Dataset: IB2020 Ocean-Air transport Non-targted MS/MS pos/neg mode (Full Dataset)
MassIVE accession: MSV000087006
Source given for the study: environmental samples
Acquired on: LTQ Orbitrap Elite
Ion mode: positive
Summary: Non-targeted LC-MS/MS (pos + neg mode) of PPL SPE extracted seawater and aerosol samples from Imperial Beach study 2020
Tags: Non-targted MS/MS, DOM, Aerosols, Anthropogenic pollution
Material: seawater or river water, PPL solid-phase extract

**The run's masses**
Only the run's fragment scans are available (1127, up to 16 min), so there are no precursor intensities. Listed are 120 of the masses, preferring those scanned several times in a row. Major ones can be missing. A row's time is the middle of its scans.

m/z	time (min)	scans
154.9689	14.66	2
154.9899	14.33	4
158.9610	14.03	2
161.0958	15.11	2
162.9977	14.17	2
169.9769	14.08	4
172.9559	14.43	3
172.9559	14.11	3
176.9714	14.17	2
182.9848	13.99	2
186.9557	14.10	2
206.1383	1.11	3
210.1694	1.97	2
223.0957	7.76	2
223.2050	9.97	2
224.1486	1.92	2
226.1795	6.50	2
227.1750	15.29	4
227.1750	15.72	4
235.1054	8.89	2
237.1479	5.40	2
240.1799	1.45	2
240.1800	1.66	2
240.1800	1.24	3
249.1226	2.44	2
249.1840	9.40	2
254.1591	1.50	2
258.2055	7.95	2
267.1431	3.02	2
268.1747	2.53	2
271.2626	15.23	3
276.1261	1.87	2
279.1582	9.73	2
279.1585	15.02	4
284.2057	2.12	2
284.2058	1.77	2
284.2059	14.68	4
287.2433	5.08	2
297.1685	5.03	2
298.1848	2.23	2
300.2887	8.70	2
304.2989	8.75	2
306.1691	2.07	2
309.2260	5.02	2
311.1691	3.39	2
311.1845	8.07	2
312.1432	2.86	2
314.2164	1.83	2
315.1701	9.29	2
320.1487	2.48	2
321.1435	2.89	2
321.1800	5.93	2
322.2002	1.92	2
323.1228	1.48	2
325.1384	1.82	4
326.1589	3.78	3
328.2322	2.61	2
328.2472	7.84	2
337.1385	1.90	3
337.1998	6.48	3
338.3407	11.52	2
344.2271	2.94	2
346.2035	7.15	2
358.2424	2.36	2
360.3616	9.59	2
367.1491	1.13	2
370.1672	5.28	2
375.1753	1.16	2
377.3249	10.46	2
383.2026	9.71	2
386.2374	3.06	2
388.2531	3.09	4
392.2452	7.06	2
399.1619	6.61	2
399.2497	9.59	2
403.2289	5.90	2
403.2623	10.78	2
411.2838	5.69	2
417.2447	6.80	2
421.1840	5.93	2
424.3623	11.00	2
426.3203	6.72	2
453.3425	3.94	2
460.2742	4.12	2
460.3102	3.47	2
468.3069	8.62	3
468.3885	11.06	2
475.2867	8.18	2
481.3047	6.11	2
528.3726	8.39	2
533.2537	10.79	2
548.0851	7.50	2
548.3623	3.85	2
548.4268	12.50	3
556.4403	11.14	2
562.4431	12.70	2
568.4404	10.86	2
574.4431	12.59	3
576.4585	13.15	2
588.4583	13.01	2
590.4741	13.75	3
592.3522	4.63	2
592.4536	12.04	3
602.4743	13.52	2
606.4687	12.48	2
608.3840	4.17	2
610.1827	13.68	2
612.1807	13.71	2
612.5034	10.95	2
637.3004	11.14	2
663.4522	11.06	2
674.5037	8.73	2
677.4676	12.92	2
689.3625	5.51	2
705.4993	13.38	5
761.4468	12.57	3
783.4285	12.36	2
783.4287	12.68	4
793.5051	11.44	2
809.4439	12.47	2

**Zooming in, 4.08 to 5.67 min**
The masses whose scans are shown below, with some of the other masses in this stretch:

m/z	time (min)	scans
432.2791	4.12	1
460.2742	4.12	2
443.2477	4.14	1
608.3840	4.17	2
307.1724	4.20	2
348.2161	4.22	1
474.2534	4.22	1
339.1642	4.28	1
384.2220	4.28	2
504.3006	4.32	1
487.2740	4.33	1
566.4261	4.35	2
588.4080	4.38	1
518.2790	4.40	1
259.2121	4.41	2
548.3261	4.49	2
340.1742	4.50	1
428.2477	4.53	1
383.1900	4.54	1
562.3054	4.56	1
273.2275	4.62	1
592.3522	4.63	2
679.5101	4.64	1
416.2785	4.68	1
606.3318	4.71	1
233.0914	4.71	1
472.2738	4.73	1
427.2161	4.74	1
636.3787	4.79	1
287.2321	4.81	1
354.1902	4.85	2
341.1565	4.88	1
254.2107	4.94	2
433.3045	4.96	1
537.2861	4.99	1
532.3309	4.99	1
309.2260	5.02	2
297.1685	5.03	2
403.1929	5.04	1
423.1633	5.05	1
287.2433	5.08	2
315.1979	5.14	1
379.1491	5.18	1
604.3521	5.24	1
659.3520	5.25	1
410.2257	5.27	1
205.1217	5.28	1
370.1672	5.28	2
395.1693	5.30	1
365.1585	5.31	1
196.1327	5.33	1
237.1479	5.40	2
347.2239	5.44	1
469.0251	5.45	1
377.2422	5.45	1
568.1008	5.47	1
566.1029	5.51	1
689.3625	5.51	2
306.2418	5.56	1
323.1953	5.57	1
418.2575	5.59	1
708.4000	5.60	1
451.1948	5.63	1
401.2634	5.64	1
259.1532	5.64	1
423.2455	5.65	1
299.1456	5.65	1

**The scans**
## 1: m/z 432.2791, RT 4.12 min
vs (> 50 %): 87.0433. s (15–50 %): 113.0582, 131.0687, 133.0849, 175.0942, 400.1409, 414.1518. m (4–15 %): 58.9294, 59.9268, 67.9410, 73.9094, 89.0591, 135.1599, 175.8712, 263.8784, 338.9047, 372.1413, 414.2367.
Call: [M+NH4]+ of C18H38O10, probably Nonaethylene glycol, OCCOCCOCCOCCOCCOCCOCCOCCOCCO. Estimated probability 0.73. Likely class: Organooxygen compounds. This scan alone may not settle the call.
Peak formulas, by exact mass: 87.0433 C4H7O2+; 89.0591 C4H9O2+ from *CCOCCO; 113.0582 C6H9O2+; 131.0687 C6H11O3+; 133.0849 C6H13O3+ from *CCOCCOCCO
Possible structures for C18H38O10 [M+NH4]+ (probability): Nonaethylene glycol, OCCOCCOCCOCCOCCOCCOCCOCCOCCO: 0.73; something else: 0.27

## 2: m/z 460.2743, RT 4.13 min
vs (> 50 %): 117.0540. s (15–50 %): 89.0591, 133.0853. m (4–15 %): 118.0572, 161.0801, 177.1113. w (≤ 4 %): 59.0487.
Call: [M+NH4]+ of C19H38O11, probably COC(=O)COCCOCCOCCOCCOCCOCCOCCOCCO. Estimated probability 0.73. Likely class: Carboxylic acids and derivatives.
Peak formulas, by exact mass: 89.0591 C4H9O2+ from *CCOCCO; 117.0540 C5H9O3+; 133.0853 C6H13O3+ from *CCOCCOCCO; 161.0801 C7H13O4+; 177.1113 C8H17O4+ from *CCOCCOCCOCCO
Possible structures for C19H38O11 [M+NH4]+ (probability): COC(=O)COCCOCCOCCOCCOCCOCCOCCOCCO: 0.73; O=C(O)CCOCCOCCOCCOCCOCCOCCOCCOCCO: 0.05; something else: 0.22

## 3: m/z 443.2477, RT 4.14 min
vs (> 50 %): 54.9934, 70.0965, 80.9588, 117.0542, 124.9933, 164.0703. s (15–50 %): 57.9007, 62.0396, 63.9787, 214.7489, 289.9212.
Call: The ion is C19H39O11+. This scan alone may not settle the call.

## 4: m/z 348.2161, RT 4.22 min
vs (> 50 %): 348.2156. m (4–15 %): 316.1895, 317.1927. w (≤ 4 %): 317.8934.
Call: Best ion formula, uncertain: C20H30NO4+. Estimated probability 0.74.
Peak formulas, by exact mass: 316.1895 C19H26NO3+ (CH4O lost); 348.2156 C20H30NO4+ (precursor)

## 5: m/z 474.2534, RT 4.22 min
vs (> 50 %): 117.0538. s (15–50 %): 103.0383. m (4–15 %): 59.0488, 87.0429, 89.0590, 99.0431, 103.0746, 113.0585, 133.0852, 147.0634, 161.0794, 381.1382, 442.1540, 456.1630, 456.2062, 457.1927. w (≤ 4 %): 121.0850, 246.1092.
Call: Tentatively COC(=O)COCCOCCOCCOCCOCCOCCOCCOCC(=O)O (C19H36O12, [M+NH4]+). Estimated probability 0.70. Likely class: Carboxylic acids and derivatives.
Peak formulas, by exact mass: 59.0488 C3H7O+; 87.0429 C4H7O2+; 89.0590 C4H9O2+; 99.0431 C5H7O2+; 103.0383 C4H7O3+; 103.0746 C5H11O2+; 113.0585 C6H9O2+; 117.0538 C5H9O3+; 133.0852 C6H13O3+; 147.0634 C6H11O4+; 161.0794 C7H13O4+
Possible structures for C19H36O12 [M+NH4]+ (probability): COC(=O)COCCOCCOCCOCCOCCOCCOCCOCC(=O)O: 0.70; something else: 0.30

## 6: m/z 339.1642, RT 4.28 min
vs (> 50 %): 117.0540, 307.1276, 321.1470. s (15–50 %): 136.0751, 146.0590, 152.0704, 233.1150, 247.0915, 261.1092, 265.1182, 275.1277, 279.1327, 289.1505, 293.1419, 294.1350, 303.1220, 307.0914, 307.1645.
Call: Best ion formula, uncertain: C14H27O9+. This scan alone may not settle the call.

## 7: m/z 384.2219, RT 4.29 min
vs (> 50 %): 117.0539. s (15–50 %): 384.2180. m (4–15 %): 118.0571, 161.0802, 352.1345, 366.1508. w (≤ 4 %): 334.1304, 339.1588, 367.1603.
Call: C16H34NO9+; most likely C16H30O9 as [M+NH4]+. No structure assigned. Estimated probability 0.75.
Peak formulas, by exact mass: 117.0539 C5H9O3+; 161.0802 C7H13O4+; 384.2180 C16H34NO9+ (precursor)
Possible structures for C16H30O9 [M+NH4]+ (probability): CCOC(=O)CCOCCOCCOCCOCCOCC(=O)OC: 0.48; something else: 0.52

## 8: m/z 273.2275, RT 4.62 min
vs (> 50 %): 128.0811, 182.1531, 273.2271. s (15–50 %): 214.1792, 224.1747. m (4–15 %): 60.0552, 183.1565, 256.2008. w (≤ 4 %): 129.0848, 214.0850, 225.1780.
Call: C13H29N4O2+; most likely C13H28N4O2 as [M+H]+. No structure assigned. Estimated probability 0.91.
Peak formulas, by exact mass: 128.0811 C5H10N3O+; 182.1531 C11H20NO+ (C2H9N3O lost); 214.1792 C12H24NO2+ (CH5N3 lost); 224.1747 C12H22N3O+; 256.2008 C13H26N3O2+ (NH3 lost); 273.2271 C13H29N4O2+ (precursor)
Possible structures for C13H28N4O2 [M+H]+ (probability): 3-carbamimidamido-N-(2-methoxyheptyl)-2-methylpropanamide, CCCCCC(CNC(=O)C(C)CNC(=N)N)OC: 0.20; CCCCCC(CNC(=O)C(C)CNC=NN)OC: 0.17; something else: 0.63

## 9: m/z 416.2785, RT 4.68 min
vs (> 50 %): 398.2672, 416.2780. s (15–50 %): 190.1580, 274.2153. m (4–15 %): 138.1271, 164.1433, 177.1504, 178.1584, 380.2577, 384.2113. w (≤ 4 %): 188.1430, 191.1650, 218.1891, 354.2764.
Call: C25H38NO4+; most likely C25H37NO4 as [M+H]+. No structure assigned. Estimated probability 0.89.
Peak formulas, by exact mass: 138.1271 C9H16N+; 164.1433 C11H18N+; 178.1584 C12H20N+; 190.1580 C13H20N+; 274.2153 C18H28NO+; 398.2672 C25H36NO3+ (H2O lost); 416.2780 C25H38NO4+ (precursor)
Possible structures for C25H37NO4 [M+H]+ (probability): Cytochrysin B, CC1=CC2C=C(C)C(C)C3C(CC(C)C)NC(=O)C23OC(=O)C=CC(O)CC(C)C1: 0.07; Phomacin C, CC1=CC2C=C(C)C(C)C3C(CC(C)C)NC(=O)C23C(=O)C=CC(O)CC(CO)C1: 0.05; something else: 0.88

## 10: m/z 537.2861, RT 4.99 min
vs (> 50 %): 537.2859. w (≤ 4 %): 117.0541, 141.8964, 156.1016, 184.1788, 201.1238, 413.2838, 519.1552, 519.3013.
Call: The ion is C23H46NaO12+. This ion alone may not settle the call.

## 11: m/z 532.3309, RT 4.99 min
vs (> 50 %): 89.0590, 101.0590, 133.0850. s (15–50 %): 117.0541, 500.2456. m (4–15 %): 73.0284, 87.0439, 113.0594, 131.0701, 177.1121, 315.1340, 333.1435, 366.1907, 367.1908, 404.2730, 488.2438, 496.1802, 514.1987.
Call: Tentatively CCOC(=O)CCOCCOCCOCCOCCOCCOCCOCCOCCOCCO (C23H46O12, [M+NH4]+). Estimated probability 0.60.
Peak formulas, by exact mass: 73.0284 C3H5O2+; 87.0439 C4H7O2+; 89.0590 C4H9O2+; 101.0590 C5H9O2+; 113.0594 C6H9O2+; 117.0541 C5H9O3+; 131.0701 C6H11O3+; 133.0850 C6H13O3+
Possible structures for C23H46O12 [M+NH4]+ (probability): CCOC(=O)CCOCCOCCOCCOCCOCCOCCOCCOCCOCCO: 0.60; OCCOCCOCCOCCOCCOCCOCCOCCOCCOCCOCC1CO1: 0.03; something else: 0.37

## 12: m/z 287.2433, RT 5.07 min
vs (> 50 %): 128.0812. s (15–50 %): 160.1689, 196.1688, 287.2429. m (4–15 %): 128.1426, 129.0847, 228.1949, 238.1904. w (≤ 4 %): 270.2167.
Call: C14H31N4O2+; most likely C14H30N4O2 as [M+H]+. No structure assigned. Estimated probability 0.95.
Peak formulas, by exact mass: 128.0812 C5H10N3O+; 128.1426 C8H18N+; 160.1689 C9H22NO+; 196.1688 C12H22NO+ (C2H9N3O lost); 228.1949 C13H26NO2+ (CH5N3 lost); 238.1904 C13H24N3O+; 287.2429 C14H31N4O2+ (precursor)

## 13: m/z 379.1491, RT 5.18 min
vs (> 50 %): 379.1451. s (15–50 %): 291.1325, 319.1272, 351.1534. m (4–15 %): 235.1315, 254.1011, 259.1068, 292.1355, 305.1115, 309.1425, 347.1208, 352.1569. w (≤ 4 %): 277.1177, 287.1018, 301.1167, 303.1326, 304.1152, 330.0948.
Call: Mass differences fit CO to 351.1534, CH4O to 347.1208, C2H4O2 to 319.1272. Tentative formulas, best first: C18H23N2O7+, score 0.89. Top candidate: [M+H]+ of C18H22N2O7. Assuming C18H23N2O7+: fragments: 351.1534 C17H23N2O6+, 347.1208 C17H19N2O6+, 330.0948 C17H16NO6+, 319.1272 C16H19N2O5+, 309.1425 C15H21N2O5+, 305.1115 C15H17N2O5+, 304.1152 C16H18NO5+, 303.1326 C16H19N2O4+, 301.1167 C16H17N2O4+, 291.1325 C15H19N2O4+, 287.1018 C15H15N2O4+, 259.1068 C14H15N2O3+, 254.1011 C12H16NO5+, 235.1315 C14H19O3+. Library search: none.

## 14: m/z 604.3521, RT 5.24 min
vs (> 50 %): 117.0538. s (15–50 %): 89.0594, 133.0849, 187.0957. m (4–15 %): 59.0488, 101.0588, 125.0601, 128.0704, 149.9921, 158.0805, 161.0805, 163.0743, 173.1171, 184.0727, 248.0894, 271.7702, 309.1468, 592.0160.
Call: C26H54NO14+; most likely C26H50O14 as [M+NH4]+. No structure assigned. Estimated probability 0.89. Likely class: Carboxylic acids and derivatives. This scan alone may not settle the call.
Peak formulas, by exact mass: 59.0488 C3H7O+; 89.0594 C4H9O2+; 101.0588 C5H9O2+; 117.0538 C5H9O3+; 133.0849 C6H13O3+; 158.0805 C7H12NO3+; 161.0805 C7H13O4+; 163.0743 C10H11O2+; 173.1171 C9H17O3+; 187.0957 C9H15O4+; 248.0894 C13H14NO4+; 309.1468 C20H21O3+
Possible structures for C26H50O14 [M+NH4]+ (probability): CCOC(=O)CCOCCOCCOCCOCCOCCOCCOCCOCCOCCOCC(=O)OC: 0.38; COC(=O)CCOCCOCCOCCOCCOCCOCCOCCOCCOCCOCCC(=O)OC: 0.11; something else: 0.51

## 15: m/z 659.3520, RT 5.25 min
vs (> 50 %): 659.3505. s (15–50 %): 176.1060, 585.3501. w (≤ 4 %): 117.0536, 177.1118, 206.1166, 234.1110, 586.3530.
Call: Mass differences fit C2H2O3 to 585.3501. Fragments with one fitting formula: 117.0536 C5H9O3+. No confident formula. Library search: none.

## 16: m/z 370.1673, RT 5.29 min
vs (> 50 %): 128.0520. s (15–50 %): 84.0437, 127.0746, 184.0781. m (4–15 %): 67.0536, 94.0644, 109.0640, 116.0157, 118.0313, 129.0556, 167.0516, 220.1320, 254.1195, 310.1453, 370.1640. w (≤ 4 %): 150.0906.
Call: C18H28NO5S+; most likely C18H27NO5S as [M+H]+. No structure assigned. Estimated probability 0.84.
Peak formulas, by exact mass: 67.0536 C5H7+; 84.0437 C4H6NO+; 94.0644 C6H8N+; 109.0640 C7H9O+; 116.0157 C4H6NOS+; 118.0313 C4H8NOS+; 127.0746 C7H11O2+; 128.0520 C6H10NS+; 167.0516 C9H11OS+; 184.0781 C9H14NOS+; 220.1320 C13H18NO2+; 254.1195 C13H20NO2S+; 310.1453 C16H24NO3S+ (C2H4O2 lost); 370.1640 C18H28NO5S+ (precursor)

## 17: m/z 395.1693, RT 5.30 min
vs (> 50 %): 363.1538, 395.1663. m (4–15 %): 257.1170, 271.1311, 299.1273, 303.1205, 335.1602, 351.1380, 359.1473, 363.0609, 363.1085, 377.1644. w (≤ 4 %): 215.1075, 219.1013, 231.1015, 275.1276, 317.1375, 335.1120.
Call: The ion is C20H27O8+. This scan alone may not settle the call.

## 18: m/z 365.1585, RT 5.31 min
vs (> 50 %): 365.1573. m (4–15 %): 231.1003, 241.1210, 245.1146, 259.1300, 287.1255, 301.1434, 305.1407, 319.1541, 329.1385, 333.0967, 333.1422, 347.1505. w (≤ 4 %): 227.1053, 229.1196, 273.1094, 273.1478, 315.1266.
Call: C19H25O7+; most likely C19H24O7 as [M+H]+. No structure assigned.

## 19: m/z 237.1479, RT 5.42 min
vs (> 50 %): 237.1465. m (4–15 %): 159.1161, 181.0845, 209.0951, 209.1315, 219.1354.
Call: The ion is C14H21O3+.

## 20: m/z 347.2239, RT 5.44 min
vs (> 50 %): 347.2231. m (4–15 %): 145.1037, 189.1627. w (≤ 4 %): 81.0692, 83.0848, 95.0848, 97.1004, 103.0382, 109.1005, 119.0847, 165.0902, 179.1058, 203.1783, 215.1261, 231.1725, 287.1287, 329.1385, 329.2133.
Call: Mass differences fit H2O to 329.2133. Tentative formulas, best first: C18H35O4S+, score 0.65. Top candidate: [M+H]+ of C18H34O4S. Assuming C18H35O4S+: assigned product ions: 329.2133 C18H33O3S+, 231.1725 C16H23O+, 215.1261 C11H19O4+, 203.1783 C15H23+, 189.1627 C14H21+, 179.1058 C11H15O2+, 165.0902 C10H13O2+, 145.1037 C8H17S+, 119.0847 C9H11+, 109.1005 C8H13+, 103.0382 C4H7O3+, 97.1004 C7H13+, 95.0848 C7H11+, 83.0848 C6H11+, 81.0692 C6H9+. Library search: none.

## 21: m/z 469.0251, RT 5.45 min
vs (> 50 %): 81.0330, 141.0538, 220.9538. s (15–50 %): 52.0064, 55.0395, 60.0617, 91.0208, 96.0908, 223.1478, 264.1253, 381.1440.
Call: Fragments with one fitting formula: 141.0538 C7H9O3+, 81.0330 C5H5O+. No confident formula. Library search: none.

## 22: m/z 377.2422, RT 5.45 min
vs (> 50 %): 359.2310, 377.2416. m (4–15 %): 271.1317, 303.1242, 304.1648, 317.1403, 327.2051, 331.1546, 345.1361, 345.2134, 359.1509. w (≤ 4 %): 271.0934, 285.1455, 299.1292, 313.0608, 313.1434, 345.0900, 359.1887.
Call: Best ion formula, uncertain: C21H33N2O4+. Estimated probability 0.59.
Peak formulas, by exact mass: 327.2051 C20H27N2O2+; 359.2310 C21H31N2O3+ (H2O lost); 377.2416 C21H33N2O4+ (precursor)

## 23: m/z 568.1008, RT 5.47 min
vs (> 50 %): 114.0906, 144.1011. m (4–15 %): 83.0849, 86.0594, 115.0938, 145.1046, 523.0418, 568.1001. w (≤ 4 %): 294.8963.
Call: Fragments with one fitting formula: 144.1011 C7H14NO2+, 114.0906 C6H12NO+, 86.0594 C4H8NO+, 83.0849 C6H11+. No confident formula. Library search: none.

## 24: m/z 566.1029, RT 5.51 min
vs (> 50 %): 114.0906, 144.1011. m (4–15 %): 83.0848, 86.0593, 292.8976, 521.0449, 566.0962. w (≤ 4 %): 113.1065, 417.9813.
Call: Fragments with one fitting formula: 144.1011 C7H14NO2+, 114.0906 C6H12NO+, 86.0593 C4H8NO+, 83.0848 C6H11+. No confident formula. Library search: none.

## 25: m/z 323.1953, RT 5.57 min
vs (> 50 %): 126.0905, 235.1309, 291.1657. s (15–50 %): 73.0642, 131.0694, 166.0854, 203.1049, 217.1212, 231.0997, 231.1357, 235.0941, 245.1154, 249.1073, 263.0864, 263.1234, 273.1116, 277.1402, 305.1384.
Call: Best ion formula, uncertain: C17H27N2O4+. Estimated probability 0.59.
Peak formulas, by exact mass: 73.0642 C4H9O+; 126.0905 C7H12NO+; 131.0694 C6H11O3+; 166.0854 C9H12NO2+; 203.1049 C13H15O2+; 217.1212 C14H17O2+; 231.0997 C14H15O3+; 231.1357 C15H19O2+ (C2H8N2O2 lost); 235.0941 C13H15O4+ (C4H12N2 lost); 235.1309 C14H19O3+ (C3H8N2O lost); 245.1154 C15H17O3+

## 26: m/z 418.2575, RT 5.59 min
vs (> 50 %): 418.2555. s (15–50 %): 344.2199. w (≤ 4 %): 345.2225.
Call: Best ion formula, uncertain: C24H36NO5+. Estimated probability 0.83.
Peak formulas, by exact mass: 344.2199 C21H30NO3+ (C3H6O2 lost); 418.2555 C24H36NO5+ (precursor)

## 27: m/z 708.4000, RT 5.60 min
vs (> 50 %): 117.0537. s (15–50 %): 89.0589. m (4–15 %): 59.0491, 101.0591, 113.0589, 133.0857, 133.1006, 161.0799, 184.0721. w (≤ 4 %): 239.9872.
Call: [M+NH4]+ of C30H58O17; a weak lead is COC(=O)COCCOCCOCCOCCOCCOCCOCCOCCOCCOCCOCCOCCOCC(=O)OC or something close to it. Estimated probability 0.52. Likely class: Carboxylic acids and derivatives.
Peak formulas, by exact mass: 59.0491 C3H7O+; 89.0589 C4H9O2+; 101.0591 C5H9O2+; 113.0589 C6H9O2+; 117.0537 C5H9O3+; 133.0857 C6H13O3+; 133.1006 C10H13+; 161.0799 C7H13O4+
Possible structures for C30H58O17 [M+NH4]+ (probability): COC(=O)COCCOCCOCCOCCOCCOCCOCCOCCOCCOCCOCCOCCOCC(=O)OC: 0.41; O=C(O)CCOCCOCCOCCOCCOCCOCCOCCOCCOCCOCCOCCOCCOCCC(=O)O: 0.30; something else: 0.29

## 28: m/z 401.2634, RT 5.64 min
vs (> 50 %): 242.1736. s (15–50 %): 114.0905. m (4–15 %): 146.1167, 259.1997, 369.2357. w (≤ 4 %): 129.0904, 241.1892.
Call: [M+H]+ of C20H36N2O6; a weak lead is COC(=O)CCCCCNC(=O)CCCCC(=O)NCCCCCC(=O)OC or something close to it. Estimated probability 0.52. Likely class: Fatty Acyls.
Peak formulas, by exact mass: 114.0905 C6H12NO+; 146.1167 C7H16NO2+; 242.1736 C13H24NO3+; 259.1997 C13H27N2O3+; 369.2357 C19H33N2O5+ (CH4O lost)

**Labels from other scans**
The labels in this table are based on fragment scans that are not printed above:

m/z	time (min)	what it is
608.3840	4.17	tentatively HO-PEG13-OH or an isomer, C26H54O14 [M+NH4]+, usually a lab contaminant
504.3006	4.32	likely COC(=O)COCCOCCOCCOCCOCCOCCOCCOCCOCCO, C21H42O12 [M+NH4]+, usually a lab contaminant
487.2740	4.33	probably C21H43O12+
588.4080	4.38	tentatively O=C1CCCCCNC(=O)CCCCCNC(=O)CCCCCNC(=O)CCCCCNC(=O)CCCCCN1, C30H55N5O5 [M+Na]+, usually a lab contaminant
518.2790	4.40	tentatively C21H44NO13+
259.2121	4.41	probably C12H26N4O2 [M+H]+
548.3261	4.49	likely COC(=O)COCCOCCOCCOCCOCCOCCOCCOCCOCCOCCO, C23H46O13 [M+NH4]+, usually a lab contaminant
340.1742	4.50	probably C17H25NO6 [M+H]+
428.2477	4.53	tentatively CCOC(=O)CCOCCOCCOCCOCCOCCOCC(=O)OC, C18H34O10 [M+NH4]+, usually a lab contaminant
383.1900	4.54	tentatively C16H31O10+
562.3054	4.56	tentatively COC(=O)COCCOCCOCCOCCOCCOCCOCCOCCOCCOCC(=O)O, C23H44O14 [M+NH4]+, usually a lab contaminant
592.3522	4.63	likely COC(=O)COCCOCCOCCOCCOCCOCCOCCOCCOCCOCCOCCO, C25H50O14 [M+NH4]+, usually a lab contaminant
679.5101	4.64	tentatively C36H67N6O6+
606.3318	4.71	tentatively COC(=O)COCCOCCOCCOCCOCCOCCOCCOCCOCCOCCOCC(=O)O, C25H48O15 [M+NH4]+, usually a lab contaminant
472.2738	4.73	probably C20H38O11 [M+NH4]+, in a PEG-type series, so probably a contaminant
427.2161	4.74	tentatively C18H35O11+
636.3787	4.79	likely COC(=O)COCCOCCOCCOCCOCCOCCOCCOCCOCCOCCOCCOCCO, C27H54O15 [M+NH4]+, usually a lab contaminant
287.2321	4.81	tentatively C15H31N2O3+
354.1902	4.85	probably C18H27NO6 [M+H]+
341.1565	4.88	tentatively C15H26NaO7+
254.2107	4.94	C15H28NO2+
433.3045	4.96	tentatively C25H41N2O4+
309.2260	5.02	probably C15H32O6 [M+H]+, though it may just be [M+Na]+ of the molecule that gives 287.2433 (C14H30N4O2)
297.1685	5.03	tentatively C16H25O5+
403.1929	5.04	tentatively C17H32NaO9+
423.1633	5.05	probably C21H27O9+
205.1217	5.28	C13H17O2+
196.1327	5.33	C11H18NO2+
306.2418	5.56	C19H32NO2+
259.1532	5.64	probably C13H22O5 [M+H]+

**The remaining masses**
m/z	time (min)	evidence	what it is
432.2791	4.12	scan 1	likely Nonaethylene glycol, C18H38O10 [M+NH4]+, usually a lab contaminant
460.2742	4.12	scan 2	likely COC(=O)COCCOCCOCCOCCOCCOCCOCCOCCO, C19H38O11 [M+NH4]+, usually a lab contaminant
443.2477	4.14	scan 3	probably C19H39O11+
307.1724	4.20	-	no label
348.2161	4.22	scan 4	tentatively C20H30NO4+
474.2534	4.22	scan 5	tentatively COC(=O)COCCOCCOCCOCCOCCOCCOCCOCC(=O)O, C19H36O12 [M+NH4]+, usually a lab contaminant
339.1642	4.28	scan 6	tentatively C14H27O9+
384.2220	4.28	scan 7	probably C16H30O9 [M+NH4]+, in a PEG-type series, so probably a contaminant
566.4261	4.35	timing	probably [M+H]+ of the molecule that gives 588.4080 (C30H55N5O5), usually a lab contaminant
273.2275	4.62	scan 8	probably C13H28N4O2 [M+H]+
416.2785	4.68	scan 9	probably C25H37NO4 [M+H]+
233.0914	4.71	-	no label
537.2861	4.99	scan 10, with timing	probably [M+Na]+ of the molecule that gives 532.3309 (tentatively CCOC(=O)CCOCCOCCOCCOCCOCCOCCOCCOCCOCCO), usually a lab contaminant
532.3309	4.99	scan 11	tentatively CCOC(=O)CCOCCOCCOCCOCCOCCOCCOCCOCCOCCO, C23H46O12 [M+NH4]+, usually a lab contaminant
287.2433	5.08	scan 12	probably C14H30N4O2 [M+H]+
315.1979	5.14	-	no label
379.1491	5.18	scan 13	no label
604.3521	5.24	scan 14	probably C26H50O14 [M+NH4]+
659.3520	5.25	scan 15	no label
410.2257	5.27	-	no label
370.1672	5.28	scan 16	probably C18H27NO5S [M+H]+
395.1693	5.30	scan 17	probably C20H27O8+
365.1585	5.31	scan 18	probably C19H24O7 [M+H]+
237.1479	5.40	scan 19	probably C14H21O3+
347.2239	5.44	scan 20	no label
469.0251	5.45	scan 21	no label
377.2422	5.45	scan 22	tentatively C21H33N2O4+
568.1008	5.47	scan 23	no label
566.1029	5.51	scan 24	no label
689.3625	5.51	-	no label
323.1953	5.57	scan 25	tentatively C17H27N2O4+
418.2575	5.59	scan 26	tentatively C24H36NO5+
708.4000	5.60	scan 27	tentatively COC(=O)COCCOCCOCCOCCOCCOCCOCCOCCOCCOCCOCCOCCOCC(=O)OC or an isomer, C30H58O17 [M+NH4]+, usually a lab contaminant
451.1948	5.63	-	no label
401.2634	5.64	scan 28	tentatively COC(=O)CCCCCNC(=O)CCCCC(=O)NCCCCCC(=O)OC or an isomer, C20H36N2O6 [M+H]+, usually a lab contaminant
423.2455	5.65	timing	probably [M+Na]+ of the molecule that gives 401.2634 (tentatively COC(=O)CCCCCNC(=O)CCCCC(=O)NCCCCCC(=O)OC or an isomer), usually a lab contaminant
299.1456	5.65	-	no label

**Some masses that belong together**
- At 4.38 min, 2 masses probably come from one molecule, tentatively O=C1CCCCCNC(=O)CCCCCNC(=O)CCCCCNC(=O)CCCCCNC(=O)CCCCCN1 (C30H55N5O5), usually a lab contaminant: 588.4080 [M+Na]+ and 566.4261 [M+H]+.
- At 4.99 min, 2 masses probably come from one molecule, tentatively CCOC(=O)CCOCCOCCOCCOCCOCCOCCOCCOCCOCCO (C23H46O12), usually a lab contaminant: 532.3309 [M+NH4]+ and 537.2861 [M+Na]+.
- At 5.64 min, 2 masses probably come from one molecule, tentatively COC(=O)CCCCCNC(=O)CCCCC(=O)NCCCCCC(=O)OC or an isomer (C20H36N2O6), usually a lab contaminant: 401.2634 [M+H]+ and 423.2455 [M+Na]+.